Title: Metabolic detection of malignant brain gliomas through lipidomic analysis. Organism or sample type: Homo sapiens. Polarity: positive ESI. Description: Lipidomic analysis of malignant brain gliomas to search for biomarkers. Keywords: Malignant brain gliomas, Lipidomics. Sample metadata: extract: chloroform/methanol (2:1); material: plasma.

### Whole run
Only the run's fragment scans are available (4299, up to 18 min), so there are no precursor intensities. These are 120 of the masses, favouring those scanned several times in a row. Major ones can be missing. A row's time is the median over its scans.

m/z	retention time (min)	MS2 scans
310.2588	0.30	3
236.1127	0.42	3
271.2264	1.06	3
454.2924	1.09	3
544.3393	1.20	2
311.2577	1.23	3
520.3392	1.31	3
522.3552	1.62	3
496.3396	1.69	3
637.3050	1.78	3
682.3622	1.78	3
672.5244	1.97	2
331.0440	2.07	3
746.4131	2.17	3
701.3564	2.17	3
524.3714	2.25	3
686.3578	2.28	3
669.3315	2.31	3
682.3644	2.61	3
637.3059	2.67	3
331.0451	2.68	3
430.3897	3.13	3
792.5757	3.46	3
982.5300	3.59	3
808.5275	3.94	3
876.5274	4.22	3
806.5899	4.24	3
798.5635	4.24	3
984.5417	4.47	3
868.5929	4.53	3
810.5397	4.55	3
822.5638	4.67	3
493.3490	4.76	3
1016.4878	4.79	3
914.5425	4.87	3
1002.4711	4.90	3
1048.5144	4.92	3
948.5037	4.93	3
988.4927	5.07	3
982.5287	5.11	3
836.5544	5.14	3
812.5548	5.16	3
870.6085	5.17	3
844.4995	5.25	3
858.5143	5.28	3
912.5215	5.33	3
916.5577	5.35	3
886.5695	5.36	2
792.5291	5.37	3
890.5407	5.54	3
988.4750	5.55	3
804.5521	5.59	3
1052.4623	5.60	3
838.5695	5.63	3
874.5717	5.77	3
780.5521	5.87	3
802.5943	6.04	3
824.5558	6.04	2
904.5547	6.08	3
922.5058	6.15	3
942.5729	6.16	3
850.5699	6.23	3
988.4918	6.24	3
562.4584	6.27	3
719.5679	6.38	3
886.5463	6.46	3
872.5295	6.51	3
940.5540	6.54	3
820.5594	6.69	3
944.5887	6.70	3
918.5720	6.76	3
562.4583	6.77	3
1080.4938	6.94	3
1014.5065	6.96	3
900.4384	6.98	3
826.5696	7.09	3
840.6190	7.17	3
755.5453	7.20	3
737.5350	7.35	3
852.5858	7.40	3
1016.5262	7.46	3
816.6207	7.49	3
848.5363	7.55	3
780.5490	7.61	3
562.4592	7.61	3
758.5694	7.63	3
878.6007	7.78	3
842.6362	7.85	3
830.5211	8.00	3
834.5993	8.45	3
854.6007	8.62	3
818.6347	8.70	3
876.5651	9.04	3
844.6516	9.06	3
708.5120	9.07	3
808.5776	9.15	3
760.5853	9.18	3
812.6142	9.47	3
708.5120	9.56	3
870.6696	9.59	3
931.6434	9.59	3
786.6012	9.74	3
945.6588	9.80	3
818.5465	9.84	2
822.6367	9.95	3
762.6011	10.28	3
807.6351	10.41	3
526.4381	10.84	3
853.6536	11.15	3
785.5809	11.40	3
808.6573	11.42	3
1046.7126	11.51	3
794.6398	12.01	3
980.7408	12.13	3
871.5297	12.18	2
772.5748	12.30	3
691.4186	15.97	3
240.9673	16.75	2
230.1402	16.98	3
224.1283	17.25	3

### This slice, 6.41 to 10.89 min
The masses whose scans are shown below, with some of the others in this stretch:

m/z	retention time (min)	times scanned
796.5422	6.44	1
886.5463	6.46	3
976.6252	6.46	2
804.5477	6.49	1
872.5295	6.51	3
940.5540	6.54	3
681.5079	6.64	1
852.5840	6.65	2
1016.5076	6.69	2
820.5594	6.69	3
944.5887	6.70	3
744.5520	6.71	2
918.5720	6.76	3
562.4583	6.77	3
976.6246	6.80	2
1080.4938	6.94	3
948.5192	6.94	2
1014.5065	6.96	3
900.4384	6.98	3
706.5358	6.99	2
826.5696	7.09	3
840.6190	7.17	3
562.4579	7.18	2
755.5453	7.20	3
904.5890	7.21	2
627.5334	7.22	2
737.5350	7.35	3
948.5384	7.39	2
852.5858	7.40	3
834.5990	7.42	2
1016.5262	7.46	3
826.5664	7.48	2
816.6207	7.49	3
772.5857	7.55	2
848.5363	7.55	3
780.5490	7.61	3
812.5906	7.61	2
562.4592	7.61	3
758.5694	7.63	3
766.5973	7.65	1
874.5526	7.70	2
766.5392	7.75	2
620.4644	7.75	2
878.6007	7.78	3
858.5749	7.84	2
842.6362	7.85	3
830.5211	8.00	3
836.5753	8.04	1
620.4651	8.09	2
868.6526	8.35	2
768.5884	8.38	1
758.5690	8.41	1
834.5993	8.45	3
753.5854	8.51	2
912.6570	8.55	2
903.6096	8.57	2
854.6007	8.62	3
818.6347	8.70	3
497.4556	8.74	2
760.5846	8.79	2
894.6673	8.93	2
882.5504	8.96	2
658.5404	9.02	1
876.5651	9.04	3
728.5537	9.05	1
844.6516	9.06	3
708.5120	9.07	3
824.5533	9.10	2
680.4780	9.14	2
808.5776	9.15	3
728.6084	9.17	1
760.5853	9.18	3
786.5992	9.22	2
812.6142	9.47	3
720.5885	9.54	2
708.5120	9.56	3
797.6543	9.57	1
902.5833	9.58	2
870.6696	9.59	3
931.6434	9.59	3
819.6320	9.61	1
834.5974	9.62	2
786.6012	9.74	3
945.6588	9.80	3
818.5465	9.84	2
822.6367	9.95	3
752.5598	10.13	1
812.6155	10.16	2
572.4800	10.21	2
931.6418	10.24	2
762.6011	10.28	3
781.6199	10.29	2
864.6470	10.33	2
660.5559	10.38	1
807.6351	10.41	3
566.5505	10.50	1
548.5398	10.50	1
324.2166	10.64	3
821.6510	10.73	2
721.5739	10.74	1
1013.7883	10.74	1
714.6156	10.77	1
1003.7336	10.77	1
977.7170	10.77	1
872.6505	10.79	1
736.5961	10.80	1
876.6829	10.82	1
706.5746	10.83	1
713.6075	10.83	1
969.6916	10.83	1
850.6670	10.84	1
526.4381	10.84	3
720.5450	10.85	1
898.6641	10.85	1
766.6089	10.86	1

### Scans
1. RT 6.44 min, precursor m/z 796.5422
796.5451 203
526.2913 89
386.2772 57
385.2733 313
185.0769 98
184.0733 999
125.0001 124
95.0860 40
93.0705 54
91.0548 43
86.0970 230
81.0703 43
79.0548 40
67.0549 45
C44H79NO9P+; most likely C44H78NO9P as [M+H]+. No structure assigned. Confidence 0.78.
Assigned peaks:
  67.0549: C5H7+
  81.0703: C6H9+
  86.0970: C5H12N+
  91.0548: C7H7+
  93.0705: C7H9+
  125.0001: C2H6O4P+
  526.2913: C27H45NO7P+
  796.5451: C44H79NO9P+ (precursor)

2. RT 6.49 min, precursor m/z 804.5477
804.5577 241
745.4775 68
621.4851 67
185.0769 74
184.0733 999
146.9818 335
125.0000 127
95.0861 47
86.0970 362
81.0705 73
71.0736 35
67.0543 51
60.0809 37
Best ion formula, uncertain: C44H80NNaO8P+. Confidence 0.88.
Assigned peaks:
  67.0543: C5H7+
  81.0705: C6H9+
  86.0970: C5H12N+
  95.0861: C7H11+
  146.9818: C2H5NaO4P+
  745.4775: C41H71NaO8P+ (C3H9N lost)
  804.5577: C44H80NNaO8P+ (precursor)

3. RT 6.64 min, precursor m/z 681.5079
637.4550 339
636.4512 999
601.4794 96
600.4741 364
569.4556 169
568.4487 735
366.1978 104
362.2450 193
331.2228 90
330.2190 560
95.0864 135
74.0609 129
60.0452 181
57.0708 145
Mass differences fit C2H7N to 636.4512. By mass alone: 95.0864 C7H11+, 74.0609 C3H8NO+, 60.0452 C2H6NO+, 57.0708 C4H9+.

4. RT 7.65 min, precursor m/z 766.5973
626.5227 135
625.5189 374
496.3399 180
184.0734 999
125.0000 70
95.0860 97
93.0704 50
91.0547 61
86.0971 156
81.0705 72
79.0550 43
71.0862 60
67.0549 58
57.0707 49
By mass alone: 95.0860 C7H11+, 91.0547 C7H7+, 86.0971 C5H12N+, 81.0705 C6H9+, 71.0862 C5H11+, 67.0549 C5H7+.

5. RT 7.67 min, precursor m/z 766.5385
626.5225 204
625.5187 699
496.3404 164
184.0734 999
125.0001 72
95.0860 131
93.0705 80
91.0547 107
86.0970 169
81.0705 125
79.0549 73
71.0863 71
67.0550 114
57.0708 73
Ion formula C43H77NO8P+; adduct and structure open. Confidence 0.98. Likely class: Glycerophospholipids.
Assigned peaks:
  57.0708: C4H9+
  67.0550: C5H7+
  71.0863: C5H11+
  79.0549: C6H7+
  81.0705: C6H9+
  86.0970: C5H12N+
  91.0547: C7H7+
  93.0705: C7H9+
  95.0860: C7H11+
  125.0001: C2H6O4P+
  496.3404: C24H51NO7P+

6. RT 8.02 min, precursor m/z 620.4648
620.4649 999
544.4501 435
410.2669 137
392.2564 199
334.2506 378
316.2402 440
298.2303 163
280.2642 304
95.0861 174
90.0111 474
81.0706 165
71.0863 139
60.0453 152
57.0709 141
C33H67NO7P+ fits the precursor's mass; [M+H]+ of C33H66NO7P. Structure not assigned.
Assigned peaks:
  57.0709: C4H9+
  60.0453: C2H6NO+
  71.0863: C5H11+
  81.0706: C6H9+
  95.0861: C7H11+
  280.2642: C18H34NO+
  334.2506: C17H37NO3P+
  392.2564: C19H39NO5P+
  410.2669: C19H41NO6P+
  544.4501: C31H63NO4P+ (C2H4O3 lost)
  620.4649: C33H67NO7P+ (precursor)

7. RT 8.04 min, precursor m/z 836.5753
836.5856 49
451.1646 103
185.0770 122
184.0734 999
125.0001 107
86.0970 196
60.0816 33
Best ion formula, uncertain: C47H83NO9P+.
Assigned peaks:
  86.0970: C5H12N+
  125.0001: C2H6O4P+
  836.5856: C47H83NO9P+ (precursor)

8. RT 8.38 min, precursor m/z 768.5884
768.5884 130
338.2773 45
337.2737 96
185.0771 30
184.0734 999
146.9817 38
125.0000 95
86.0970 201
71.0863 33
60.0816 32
Ion formula C44H83NO7P+; adduct and structure open. Confidence 0.96.
Assigned peaks:
  86.0970: C5H12N+
  125.0000: C2H6O4P+
  337.2737: C21H37O3+
  768.5884: C44H83NO7P+ (precursor)

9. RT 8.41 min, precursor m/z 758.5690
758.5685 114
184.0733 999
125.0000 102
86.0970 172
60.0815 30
[M+H]+ of PC 34:2, C42H80NO8P. Confidence 0.99.
Assigned peaks:
  86.0970: C5H12N+
  125.0000: C2H6O4P+
  758.5685: C42H81NO8P+ (precursor)

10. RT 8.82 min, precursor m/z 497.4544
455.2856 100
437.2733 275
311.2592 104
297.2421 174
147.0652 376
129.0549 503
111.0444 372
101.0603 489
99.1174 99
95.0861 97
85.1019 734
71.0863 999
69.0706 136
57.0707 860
Ion formula C31H61O4+; adduct and structure open. Confidence 0.90. Likely class: Fatty Acyls. A better scan would help confirm this.
Assigned peaks:
  57.0707: C4H9+
  69.0706: C5H9+
  71.0863: C5H11+
  85.1019: C6H13+
  95.0861: C7H11+
  99.1174: C7H15+
  101.0603: C5H9O2+
  111.0444: C6H7O2+
  129.0549: C6H9O3+
  147.0652: C6H11O4+
  297.2421: C18H33O3+
  311.2592: C19H35O3+

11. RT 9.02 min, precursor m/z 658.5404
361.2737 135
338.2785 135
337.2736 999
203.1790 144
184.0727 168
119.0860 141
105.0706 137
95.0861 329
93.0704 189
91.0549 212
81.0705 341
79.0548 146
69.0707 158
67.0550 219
C41H72NO5+; most likely C41H68O5 as [M+NH4]+. No structure assigned. Confidence 0.99.
Assigned peaks:
  67.0550: C5H7+
  69.0707: C5H9+
  79.0548: C6H7+
  81.0705: C6H9+
  91.0549: C7H7+
  93.0704: C7H9+
  95.0861: C7H11+
  105.0706: C8H9+
  119.0860: C9H11+
  203.1790: C15H23+
  337.2736: C21H37O3+
  361.2737: C23H37O3+

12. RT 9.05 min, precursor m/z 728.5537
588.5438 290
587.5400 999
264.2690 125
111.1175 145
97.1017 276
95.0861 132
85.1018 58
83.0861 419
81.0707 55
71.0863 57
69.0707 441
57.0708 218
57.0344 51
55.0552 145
C41H79NO7P+; most likely C41H78NO7P as [M+H]+. No structure assigned. Confidence 0.97.
Assigned peaks:
  55.0552: C4H7+
  57.0344: C3H5O+
  57.0708: C4H9+
  69.0707: C5H9+
  71.0863: C5H11+
  81.0707: C6H9+
  83.0861: C6H11+
  85.1018: C6H13+
  95.0861: C7H11+
  97.1017: C7H13+
  111.1175: C8H15+
  264.2690: C18H34N+
  587.5400: C39H71O3+

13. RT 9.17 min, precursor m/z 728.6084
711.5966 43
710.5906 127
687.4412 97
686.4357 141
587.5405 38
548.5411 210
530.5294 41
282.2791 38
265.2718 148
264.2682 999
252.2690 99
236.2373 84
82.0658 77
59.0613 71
Tentative: HexCer 18:1;O2/18:0 (C42H81NO8, [M+H]+). Double-bond positions are not determined.
Assigned peaks:
  252.2690: C17H34N+
  264.2682: C18H34N+
  282.2791: C18H36NO+
  530.5294: C36H68NO+
  548.5411: C36H70NO2+
  587.5405: C39H71O3+

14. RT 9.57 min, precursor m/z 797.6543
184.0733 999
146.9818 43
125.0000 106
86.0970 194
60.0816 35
[M+H]+ of SM 41:3;O2, C46H89N2O6P. Confidence 0.98.
Assigned peaks:
  86.0970: C5H12N+
  125.0000: C2H6O4P+

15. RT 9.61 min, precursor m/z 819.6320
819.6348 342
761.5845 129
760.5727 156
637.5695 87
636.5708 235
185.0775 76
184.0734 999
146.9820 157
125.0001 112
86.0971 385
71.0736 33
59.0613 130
Appears at about the same time as scan 14, and the two masses fit one molecule, C46H89N2O6P, as [M+H]+ there and [M+Na]+ here. The ion is then C46H89N2NaO6P+.
Assigned peaks:
  59.0613: C2H7N2+
  86.0971: C5H12N+
  146.9820: C2H5NaO4P+
  760.5727: C44H82NaO6P+•
  761.5845: C44H83NaO6P+ (C2H6N2 lost)
  819.6348: C46H89N2NaO6P+ (precursor)

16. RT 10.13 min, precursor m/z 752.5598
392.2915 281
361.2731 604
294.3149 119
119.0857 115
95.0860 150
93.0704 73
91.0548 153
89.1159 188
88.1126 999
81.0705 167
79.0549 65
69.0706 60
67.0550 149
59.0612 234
Ion formula C43H79NO7P+; adduct and structure open. Confidence 0.99. Likely class: Glycerophospholipids.
Assigned peaks:
  67.0550: C5H7+
  69.0706: C5H9+
  79.0549: C6H7+
  81.0705: C6H9+
  88.1126: C5H14N+
  91.0548: C7H7+
  93.0704: C7H9+
  95.0860: C7H11+
  119.0857: C9H11+
  294.3149: C20H40N+
  361.2731: C23H37O3+
  392.2915: C20H43NO4P+

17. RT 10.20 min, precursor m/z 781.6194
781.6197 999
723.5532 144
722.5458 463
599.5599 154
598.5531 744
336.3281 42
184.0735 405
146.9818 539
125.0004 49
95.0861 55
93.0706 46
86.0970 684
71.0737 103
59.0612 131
[M+Na]+ of SM 38:1;O2, C43H87N2O6P. Confidence 0.92.
Assigned peaks:
  59.0612: C2H7N2+
  86.0970: C5H12N+
  93.0706: C7H9+
  95.0861: C7H11+
  146.9818: C2H5NaO4P+
  336.3281: C22H42NO+
  722.5458: C40H78NNaO6P+ (C3H9N lost)
  781.6197: C43H87N2NaO6P+ (precursor)

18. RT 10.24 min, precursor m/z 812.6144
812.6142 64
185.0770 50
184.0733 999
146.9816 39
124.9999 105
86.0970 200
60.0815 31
[M+H]+ of PC 38:3, C46H86NO8P. Confidence 0.98.
Assigned peaks:
  86.0970: C5H12N+
  124.9999: C2H6O4P+
  812.6142: C46H87NO8P+ (precursor)

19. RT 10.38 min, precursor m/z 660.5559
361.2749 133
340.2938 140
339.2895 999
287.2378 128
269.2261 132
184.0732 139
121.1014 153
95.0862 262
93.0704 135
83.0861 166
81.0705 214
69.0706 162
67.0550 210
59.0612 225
C41H74NO5+; most likely C41H70O5 as [M+NH4]+. No structure assigned. Confidence 0.98.
Assigned peaks:
  67.0550: C5H7+
  69.0706: C5H9+
  81.0705: C6H9+
  83.0861: C6H11+
  93.0704: C7H9+
  95.0862: C7H11+
  121.1014: C9H13+
  269.2261: C20H29+
  287.2378: C20H31O+
  339.2895: C21H39O3+
  361.2749: C23H37O3+

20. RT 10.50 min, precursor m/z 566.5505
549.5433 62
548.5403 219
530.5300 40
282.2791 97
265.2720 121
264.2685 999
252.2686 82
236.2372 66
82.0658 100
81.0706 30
Cer 18:1;O2/18:0, C36H71NO3, [M+H]+; ceramide by its class-specific fragments. Double-bond positions are not determined.
Assigned peaks:
  82.0658: C5H8N+
  236.2372: C16H30N+
  252.2686: C17H34N+
  264.2685: C18H34N+
  282.2791: C18H36NO+
  530.5300: C36H68NO+ (2 H2O lost)
  548.5403: C36H70NO2+ (H2O lost)

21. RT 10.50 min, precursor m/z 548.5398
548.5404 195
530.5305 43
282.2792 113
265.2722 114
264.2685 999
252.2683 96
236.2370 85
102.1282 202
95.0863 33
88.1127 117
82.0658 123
Appears at about the same time as scan 20, and the two masses fit one molecule, C36H71NO3, as [M+H]+ there and [M+H-H2O]+ here. That would make the ion C36H70NO2+.
Assigned peaks:
  82.0658: C5H8N+
  88.1127: C5H14N+
  102.1282: C6H16N+
  236.2370: C16H30N+
  252.2683: C17H34N+
  264.2685: C18H34N+
  282.2792: C18H36NO+
  530.5305: C36H68NO+ (H2O lost)
  548.5404: C36H70NO2+ (precursor)

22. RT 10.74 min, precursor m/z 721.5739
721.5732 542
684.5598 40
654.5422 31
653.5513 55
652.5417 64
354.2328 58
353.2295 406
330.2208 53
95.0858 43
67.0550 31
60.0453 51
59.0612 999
By mass alone: 60.0453 C2H6NO+, 59.0612 C2H7N2+. Ranked ion formulas (unconfirmed): C42H77N2O7+ 0.09.

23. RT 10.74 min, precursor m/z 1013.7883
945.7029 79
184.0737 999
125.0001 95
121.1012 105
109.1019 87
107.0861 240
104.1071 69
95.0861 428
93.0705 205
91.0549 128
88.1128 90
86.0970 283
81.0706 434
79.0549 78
By mass alone: 121.1012 C9H13+, 109.1019 C8H13+, 107.0861 C8H11+, 104.1071 C5H14NO+, 95.0861 C7H11+, 93.0705 C7H9+, 91.0549 C7H7+, 88.1128 C5H14N+, 86.0970 C5H12N+, 81.0706 C6H9+, 79.0549 C6H7+.

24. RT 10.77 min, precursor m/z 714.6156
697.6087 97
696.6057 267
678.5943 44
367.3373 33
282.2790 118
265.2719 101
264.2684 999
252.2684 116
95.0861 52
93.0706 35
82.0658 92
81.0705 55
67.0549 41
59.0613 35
Best ion formula, uncertain: C46H81O5+. What was isolated is the M+1 isotope of that ion.

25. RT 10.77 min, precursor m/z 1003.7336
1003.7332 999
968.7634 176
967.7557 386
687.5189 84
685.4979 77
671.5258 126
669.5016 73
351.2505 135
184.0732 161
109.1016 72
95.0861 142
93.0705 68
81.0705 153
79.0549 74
By mass alone: 109.1016 C8H13+, 95.0861 C7H11+, 93.0705 C7H9+, 81.0705 C6H9+, 79.0549 C6H7+.

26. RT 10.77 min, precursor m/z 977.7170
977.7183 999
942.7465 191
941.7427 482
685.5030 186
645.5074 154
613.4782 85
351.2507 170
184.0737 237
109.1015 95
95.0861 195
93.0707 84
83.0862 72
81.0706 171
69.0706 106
Mass differences fit HCl to 941.7427. By mass alone: 109.1015 C8H13+, 95.0861 C7H11+, 93.0707 C7H9+, 83.0862 C6H11+, 81.0706 C6H9+, 69.0706 C5H9+.

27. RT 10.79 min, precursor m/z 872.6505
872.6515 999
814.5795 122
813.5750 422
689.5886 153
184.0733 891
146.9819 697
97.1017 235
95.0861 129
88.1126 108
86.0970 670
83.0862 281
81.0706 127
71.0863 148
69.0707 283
Best ion formula, uncertain: C50H92NNaO7P+. This ion alone may not settle the call. Confidence 0.87.
Assigned peaks:
  69.0707: C5H9+
  71.0863: C5H11+
  81.0706: C6H9+
  83.0862: C6H11+
  86.0970: C5H12N+
  88.1126: C5H14N+
  95.0861: C7H11+
  97.1017: C7H13+
  146.9819: C2H5NaO4P+
  813.5750: C47H83NaO7P+ (C3H9N lost)
  872.6515: C50H92NNaO7P+ (precursor)

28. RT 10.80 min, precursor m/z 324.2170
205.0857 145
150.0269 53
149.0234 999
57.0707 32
[M+NH4]+ of C18H26O4; a weak lead is 2-O-(3-methylbutyl) 1-O-pentyl benzene-1,2-dicarboxylate, CCCCCOC(=O)c1ccccc1C(=O)OCCC(C)C or something close to it. Confidence 0.51.
Assigned peaks:
  149.0234: C8H5O3+

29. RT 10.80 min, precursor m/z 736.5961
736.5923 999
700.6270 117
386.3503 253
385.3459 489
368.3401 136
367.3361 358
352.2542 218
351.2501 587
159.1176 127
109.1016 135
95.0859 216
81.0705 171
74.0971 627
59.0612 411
By mass alone: 159.1176 C12H15+, 109.1016 C8H13+, 95.0859 C7H11+, 81.0705 C6H9+, 74.0971 C4H12N+, 59.0612 C2H7N2+.

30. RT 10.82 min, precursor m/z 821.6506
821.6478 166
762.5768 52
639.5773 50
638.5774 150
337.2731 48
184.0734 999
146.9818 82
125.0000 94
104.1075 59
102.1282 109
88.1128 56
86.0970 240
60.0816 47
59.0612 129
Ion formula C46H91N2NaO6P+; adduct and structure open. Confidence 0.94.
Assigned peaks:
  59.0612: C2H7N2+
  60.0816: C3H10N+
  86.0970: C5H12N+
  88.1128: C5H14N+
  102.1282: C6H16N+
  104.1075: C5H14NO+
  146.9818: C2H5NaO4P+
  762.5768: C43H82NNaO6P+ (C3H9N lost)
  821.6478: C46H91N2NaO6P+ (precursor)

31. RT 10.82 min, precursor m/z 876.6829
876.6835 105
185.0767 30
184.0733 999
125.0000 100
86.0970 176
Level 3: PC O-44:6 | C52H94NO7P | [M+H]+. Sum composition; the individual chains are not resolved.
Assigned peaks:
  86.0970: C5H12N+
  125.0000: C2H6O4P+
  876.6835: C52H95NO7P+ (precursor)

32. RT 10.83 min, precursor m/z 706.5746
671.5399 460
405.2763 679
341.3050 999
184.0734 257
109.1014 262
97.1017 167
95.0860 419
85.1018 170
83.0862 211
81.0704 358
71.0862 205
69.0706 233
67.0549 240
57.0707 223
Mass differences fit H2O + NH3 to 671.5399. Ranked ion formulas (unconfirmed): C39H81NO7P+ 0.50. The first would be C39H80NO7P as [M+H]+. If C39H81NO7P+: assigned ions: 671.5399 C39H76O6P+, 405.2763 C21H42O5P+, 341.3050 C21H41O3+, 109.1014 C8H13+, 97.1017 C7H13+, 95.0860 C7H11+, 85.1018 C6H13+, 83.0862 C6H11+, 81.0704 C6H9+, 71.0862 C5H11+, 69.0706 C5H9+, 67.0549 C5H7+, 57.0707 C4H9+.

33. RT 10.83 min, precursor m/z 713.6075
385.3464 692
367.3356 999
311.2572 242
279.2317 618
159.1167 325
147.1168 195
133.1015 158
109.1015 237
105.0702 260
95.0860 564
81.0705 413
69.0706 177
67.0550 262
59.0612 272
Best ion formula, uncertain: C46H81O5+. Confidence 0.74.
Assigned peaks:
  67.0550: C5H7+
  69.0706: C5H9+
  81.0705: C6H9+
  95.0860: C7H11+
  105.0702: C8H9+
  109.1015: C8H13+
  133.1015: C10H13+
  147.1168: C11H15+
  159.1167: C12H15+
  279.2317: C18H31O2+
  311.2572: C19H35O3+
  367.3356: C27H43+
  385.3464: C27H45O+

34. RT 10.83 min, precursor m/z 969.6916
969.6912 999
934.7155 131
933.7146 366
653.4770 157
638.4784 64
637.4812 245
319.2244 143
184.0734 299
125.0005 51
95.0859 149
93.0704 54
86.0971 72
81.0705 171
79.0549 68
Mass differences fit HCl to 933.7146. By mass alone: 95.0859 C7H11+, 93.0704 C7H9+, 86.0971 C5H12N+, 81.0705 C6H9+, 79.0549 C6H7+.

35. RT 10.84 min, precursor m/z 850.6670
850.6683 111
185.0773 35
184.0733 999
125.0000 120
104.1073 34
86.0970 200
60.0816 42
[M+H]+ of PC O-42:5, C50H92NO7P (rule-based lipid annotation). Sum composition; the individual chains are not resolved.
Assigned peaks:
  60.0816: C3H10N+
  86.0970: C5H12N+
  125.0000: C2H6O4P+
  850.6683: C50H93NO7P+ (precursor)

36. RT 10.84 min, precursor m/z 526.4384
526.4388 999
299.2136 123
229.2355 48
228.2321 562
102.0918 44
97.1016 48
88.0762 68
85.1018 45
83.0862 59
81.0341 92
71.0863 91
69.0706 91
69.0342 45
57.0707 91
By mass alone: 97.1016 C7H13+, 88.0762 C4H10NO+, 85.1018 C6H13+, 83.0862 C6H11+, 71.0863 C5H11+, 69.0706 C5H9+, 69.0342 C4H5O+, 57.0707 C4H9+. Ranked ion formulas (unconfirmed): C31H61NO3P+ 0.10.

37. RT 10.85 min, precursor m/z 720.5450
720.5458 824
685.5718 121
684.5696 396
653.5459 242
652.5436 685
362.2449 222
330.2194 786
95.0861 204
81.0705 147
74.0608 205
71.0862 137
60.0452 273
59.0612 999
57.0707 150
Mass differences fit HCl to 684.5696. By mass alone: 95.0861 C7H11+, 81.0705 C6H9+, 74.0608 C3H8NO+, 71.0862 C5H11+, 60.0452 C2H6NO+, 59.0612 C2H7N2+, 57.0707 C4H9+.

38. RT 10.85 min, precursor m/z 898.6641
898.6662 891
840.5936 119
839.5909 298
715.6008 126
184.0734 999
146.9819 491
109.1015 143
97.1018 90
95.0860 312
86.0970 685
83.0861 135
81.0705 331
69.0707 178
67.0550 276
Comes out with scan 31, and together they fit one molecule, C52H94NO7P, as [M+H]+ there and [M+Na]+ here. The ion is then C52H94NNaO7P+.
Assigned peaks:
  67.0550: C5H7+
  69.0707: C5H9+
  81.0705: C6H9+
  83.0861: C6H11+
  86.0970: C5H12N+
  95.0860: C7H11+
  97.1018: C7H13+
  109.1015: C8H13+
  146.9819: C2H5NaO4P+
  839.5909: C49H85NaO7P+ (C3H9N lost)
  898.6662: C52H94NNaO7P+ (precursor)

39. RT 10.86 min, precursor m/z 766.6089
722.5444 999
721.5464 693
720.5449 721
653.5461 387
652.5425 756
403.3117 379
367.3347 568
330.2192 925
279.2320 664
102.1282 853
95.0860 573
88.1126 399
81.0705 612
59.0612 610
Best ion formula, uncertain: C43H86NNaO6P+. This ion alone may not settle the call. Confidence 0.70.
Assigned peaks:
  81.0705: C6H9+
  88.1126: C5H14N+
  95.0860: C7H11+
  102.1282: C6H16N+
  722.5444: C40H78NNaO6P+ (C3H8 lost)

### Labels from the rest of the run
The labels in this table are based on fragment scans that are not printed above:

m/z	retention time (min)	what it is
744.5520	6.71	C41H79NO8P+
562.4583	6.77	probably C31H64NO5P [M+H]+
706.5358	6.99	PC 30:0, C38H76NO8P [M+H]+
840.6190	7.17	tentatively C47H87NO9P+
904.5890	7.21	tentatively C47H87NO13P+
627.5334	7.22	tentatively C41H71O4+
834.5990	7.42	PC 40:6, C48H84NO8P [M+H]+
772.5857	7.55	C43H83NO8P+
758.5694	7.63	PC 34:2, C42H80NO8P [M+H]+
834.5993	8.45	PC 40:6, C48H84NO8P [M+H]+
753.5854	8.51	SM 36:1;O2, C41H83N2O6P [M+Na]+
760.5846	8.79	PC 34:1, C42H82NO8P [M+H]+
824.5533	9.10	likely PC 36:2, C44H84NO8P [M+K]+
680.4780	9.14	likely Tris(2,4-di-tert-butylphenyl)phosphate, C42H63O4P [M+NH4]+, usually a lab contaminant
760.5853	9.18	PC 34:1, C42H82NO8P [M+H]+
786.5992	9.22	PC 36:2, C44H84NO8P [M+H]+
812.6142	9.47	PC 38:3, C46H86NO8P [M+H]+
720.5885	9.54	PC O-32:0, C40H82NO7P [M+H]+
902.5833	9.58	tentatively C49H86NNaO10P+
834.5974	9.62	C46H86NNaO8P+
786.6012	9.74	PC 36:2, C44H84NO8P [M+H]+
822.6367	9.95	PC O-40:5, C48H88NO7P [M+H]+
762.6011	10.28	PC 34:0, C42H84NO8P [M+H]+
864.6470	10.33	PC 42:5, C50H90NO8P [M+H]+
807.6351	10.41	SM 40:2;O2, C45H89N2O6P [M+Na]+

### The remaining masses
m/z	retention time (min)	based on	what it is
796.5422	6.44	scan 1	probably C44H78NO9P [M+H]+
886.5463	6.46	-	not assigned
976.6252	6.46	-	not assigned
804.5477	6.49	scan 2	tentatively C44H80NNaO8P+
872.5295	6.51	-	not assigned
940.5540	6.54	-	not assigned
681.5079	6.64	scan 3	not assigned
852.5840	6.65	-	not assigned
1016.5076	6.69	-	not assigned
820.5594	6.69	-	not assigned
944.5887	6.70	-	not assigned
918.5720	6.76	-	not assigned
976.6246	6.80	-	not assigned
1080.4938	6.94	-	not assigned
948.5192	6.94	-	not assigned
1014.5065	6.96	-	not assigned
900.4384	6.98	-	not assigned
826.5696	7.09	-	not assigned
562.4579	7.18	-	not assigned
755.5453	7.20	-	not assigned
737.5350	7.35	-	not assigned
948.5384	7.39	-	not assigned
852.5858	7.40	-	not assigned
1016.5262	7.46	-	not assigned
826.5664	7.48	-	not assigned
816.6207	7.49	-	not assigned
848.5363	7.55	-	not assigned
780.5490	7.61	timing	probably [M+Na]+ of the molecule that gives 758.5694 (PC 34:2)
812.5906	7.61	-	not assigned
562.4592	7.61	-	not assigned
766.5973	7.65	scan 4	not assigned
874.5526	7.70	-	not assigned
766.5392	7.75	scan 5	C43H77NO8P+
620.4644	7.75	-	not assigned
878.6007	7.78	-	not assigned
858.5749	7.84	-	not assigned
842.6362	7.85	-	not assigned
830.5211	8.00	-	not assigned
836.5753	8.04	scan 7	tentatively C47H83NO9P+
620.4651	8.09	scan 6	probably C33H66NO7P [M+H]+
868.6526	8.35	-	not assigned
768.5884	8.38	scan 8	C44H83NO7P+
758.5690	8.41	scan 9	PC 34:2, C42H80NO8P [M+H]+
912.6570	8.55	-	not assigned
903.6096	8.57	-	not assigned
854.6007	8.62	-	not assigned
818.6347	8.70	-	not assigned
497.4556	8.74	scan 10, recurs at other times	probably C31H61O4+ (perhaps background, or a peak's tail)
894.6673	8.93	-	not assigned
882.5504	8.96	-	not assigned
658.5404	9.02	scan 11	probably C41H68O5 [M+NH4]+
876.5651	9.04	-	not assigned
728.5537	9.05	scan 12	probably C41H78NO7P [M+H]+
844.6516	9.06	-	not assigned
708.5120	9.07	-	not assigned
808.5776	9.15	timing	probably [M+Na]+ of the molecule that gives 786.5992 (PC 36:2)
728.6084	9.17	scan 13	tentatively HexCer 18:1;O2/18:0 or an isomer, C42H81NO8 [M+H]+
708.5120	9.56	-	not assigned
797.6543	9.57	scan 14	SM 41:3;O2, C46H89N2O6P [M+H]+
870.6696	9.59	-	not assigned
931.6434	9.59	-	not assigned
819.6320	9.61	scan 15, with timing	probably [M+Na]+ of the molecule that gives 797.6543 (SM 41:3;O2)
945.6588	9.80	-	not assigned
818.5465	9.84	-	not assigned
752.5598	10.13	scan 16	C43H79NO7P+
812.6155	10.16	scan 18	PC 38:3, C46H86NO8P [M+H]+
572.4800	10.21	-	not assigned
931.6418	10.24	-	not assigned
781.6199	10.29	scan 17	SM 38:1;O2, C43H87N2O6P [M+Na]+
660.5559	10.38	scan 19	probably C41H70O5 [M+NH4]+
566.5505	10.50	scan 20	Cer 18:1;O2/18:0, C36H71NO3 [M+H]+
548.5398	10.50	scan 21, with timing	probably [M+H-H2O]+ of the molecule that gives 566.5505 (Cer 18:1;O2/18:0)
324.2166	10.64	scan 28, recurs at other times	tentatively 2-O-(3-methylbutyl) 1-O-pentyl benzene-1,2-dicarboxylate or an isomer, C18H26O4 [M+NH4]+, usually a lab contaminant (perhaps background, or a peak's tail)
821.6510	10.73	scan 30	C46H91N2NaO6P+
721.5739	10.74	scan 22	not assigned
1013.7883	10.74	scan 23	not assigned
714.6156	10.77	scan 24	perhaps an isotope peak of C46H81O5+
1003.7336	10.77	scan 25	not assigned
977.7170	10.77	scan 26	not assigned
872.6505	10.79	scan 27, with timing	probably [M+Na]+ of the molecule that gives 850.6670 (PC O-42:5)
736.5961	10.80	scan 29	not assigned
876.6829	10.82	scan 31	PC O-44:6, C52H94NO7P [M+H]+
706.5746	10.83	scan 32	not assigned
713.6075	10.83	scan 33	tentatively C46H81O5+
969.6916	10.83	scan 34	not assigned
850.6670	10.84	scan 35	PC O-42:5, C50H92NO7P [M+H]+
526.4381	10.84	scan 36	not assigned
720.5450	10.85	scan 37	not assigned
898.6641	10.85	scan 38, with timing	probably [M+Na]+ of the molecule that gives 876.6829 (PC O-44:6)
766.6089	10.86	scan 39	tentatively C43H86NNaO6P+

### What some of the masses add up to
- At 7.63 min, 2 masses probably come from one molecule, PC 34:2 (C42H80NO8P): 758.5694 [M+H]+ and 780.5490 [M+Na]+.
- At 9.22 min, 2 masses probably come from one molecule, PC 36:2 (C44H84NO8P): 786.5992 [M+H]+ and 808.5776 [M+Na]+.
- At 9.57 min, 2 masses probably come from one molecule, SM 41:3;O2 (C46H89N2O6P): 797.6543 [M+H]+ and 819.6320 [M+Na]+.
- At 10.50 min, 2 masses probably come from one molecule, Cer 18:1;O2/18:0 (C36H71NO3): 566.5505 [M+H]+ and 548.5398 [M+H-H2O]+.
- At 10.82 min, 2 masses probably come from one molecule, PC O-44:6 (C52H94NO7P): 876.6829 [M+H]+ and 898.6641 [M+Na]+.
- At 10.84 min, 2 masses probably come from one molecule, PC O-42:5 (C50H92NO7P): 850.6670 [M+H]+ and 872.6505 [M+Na]+.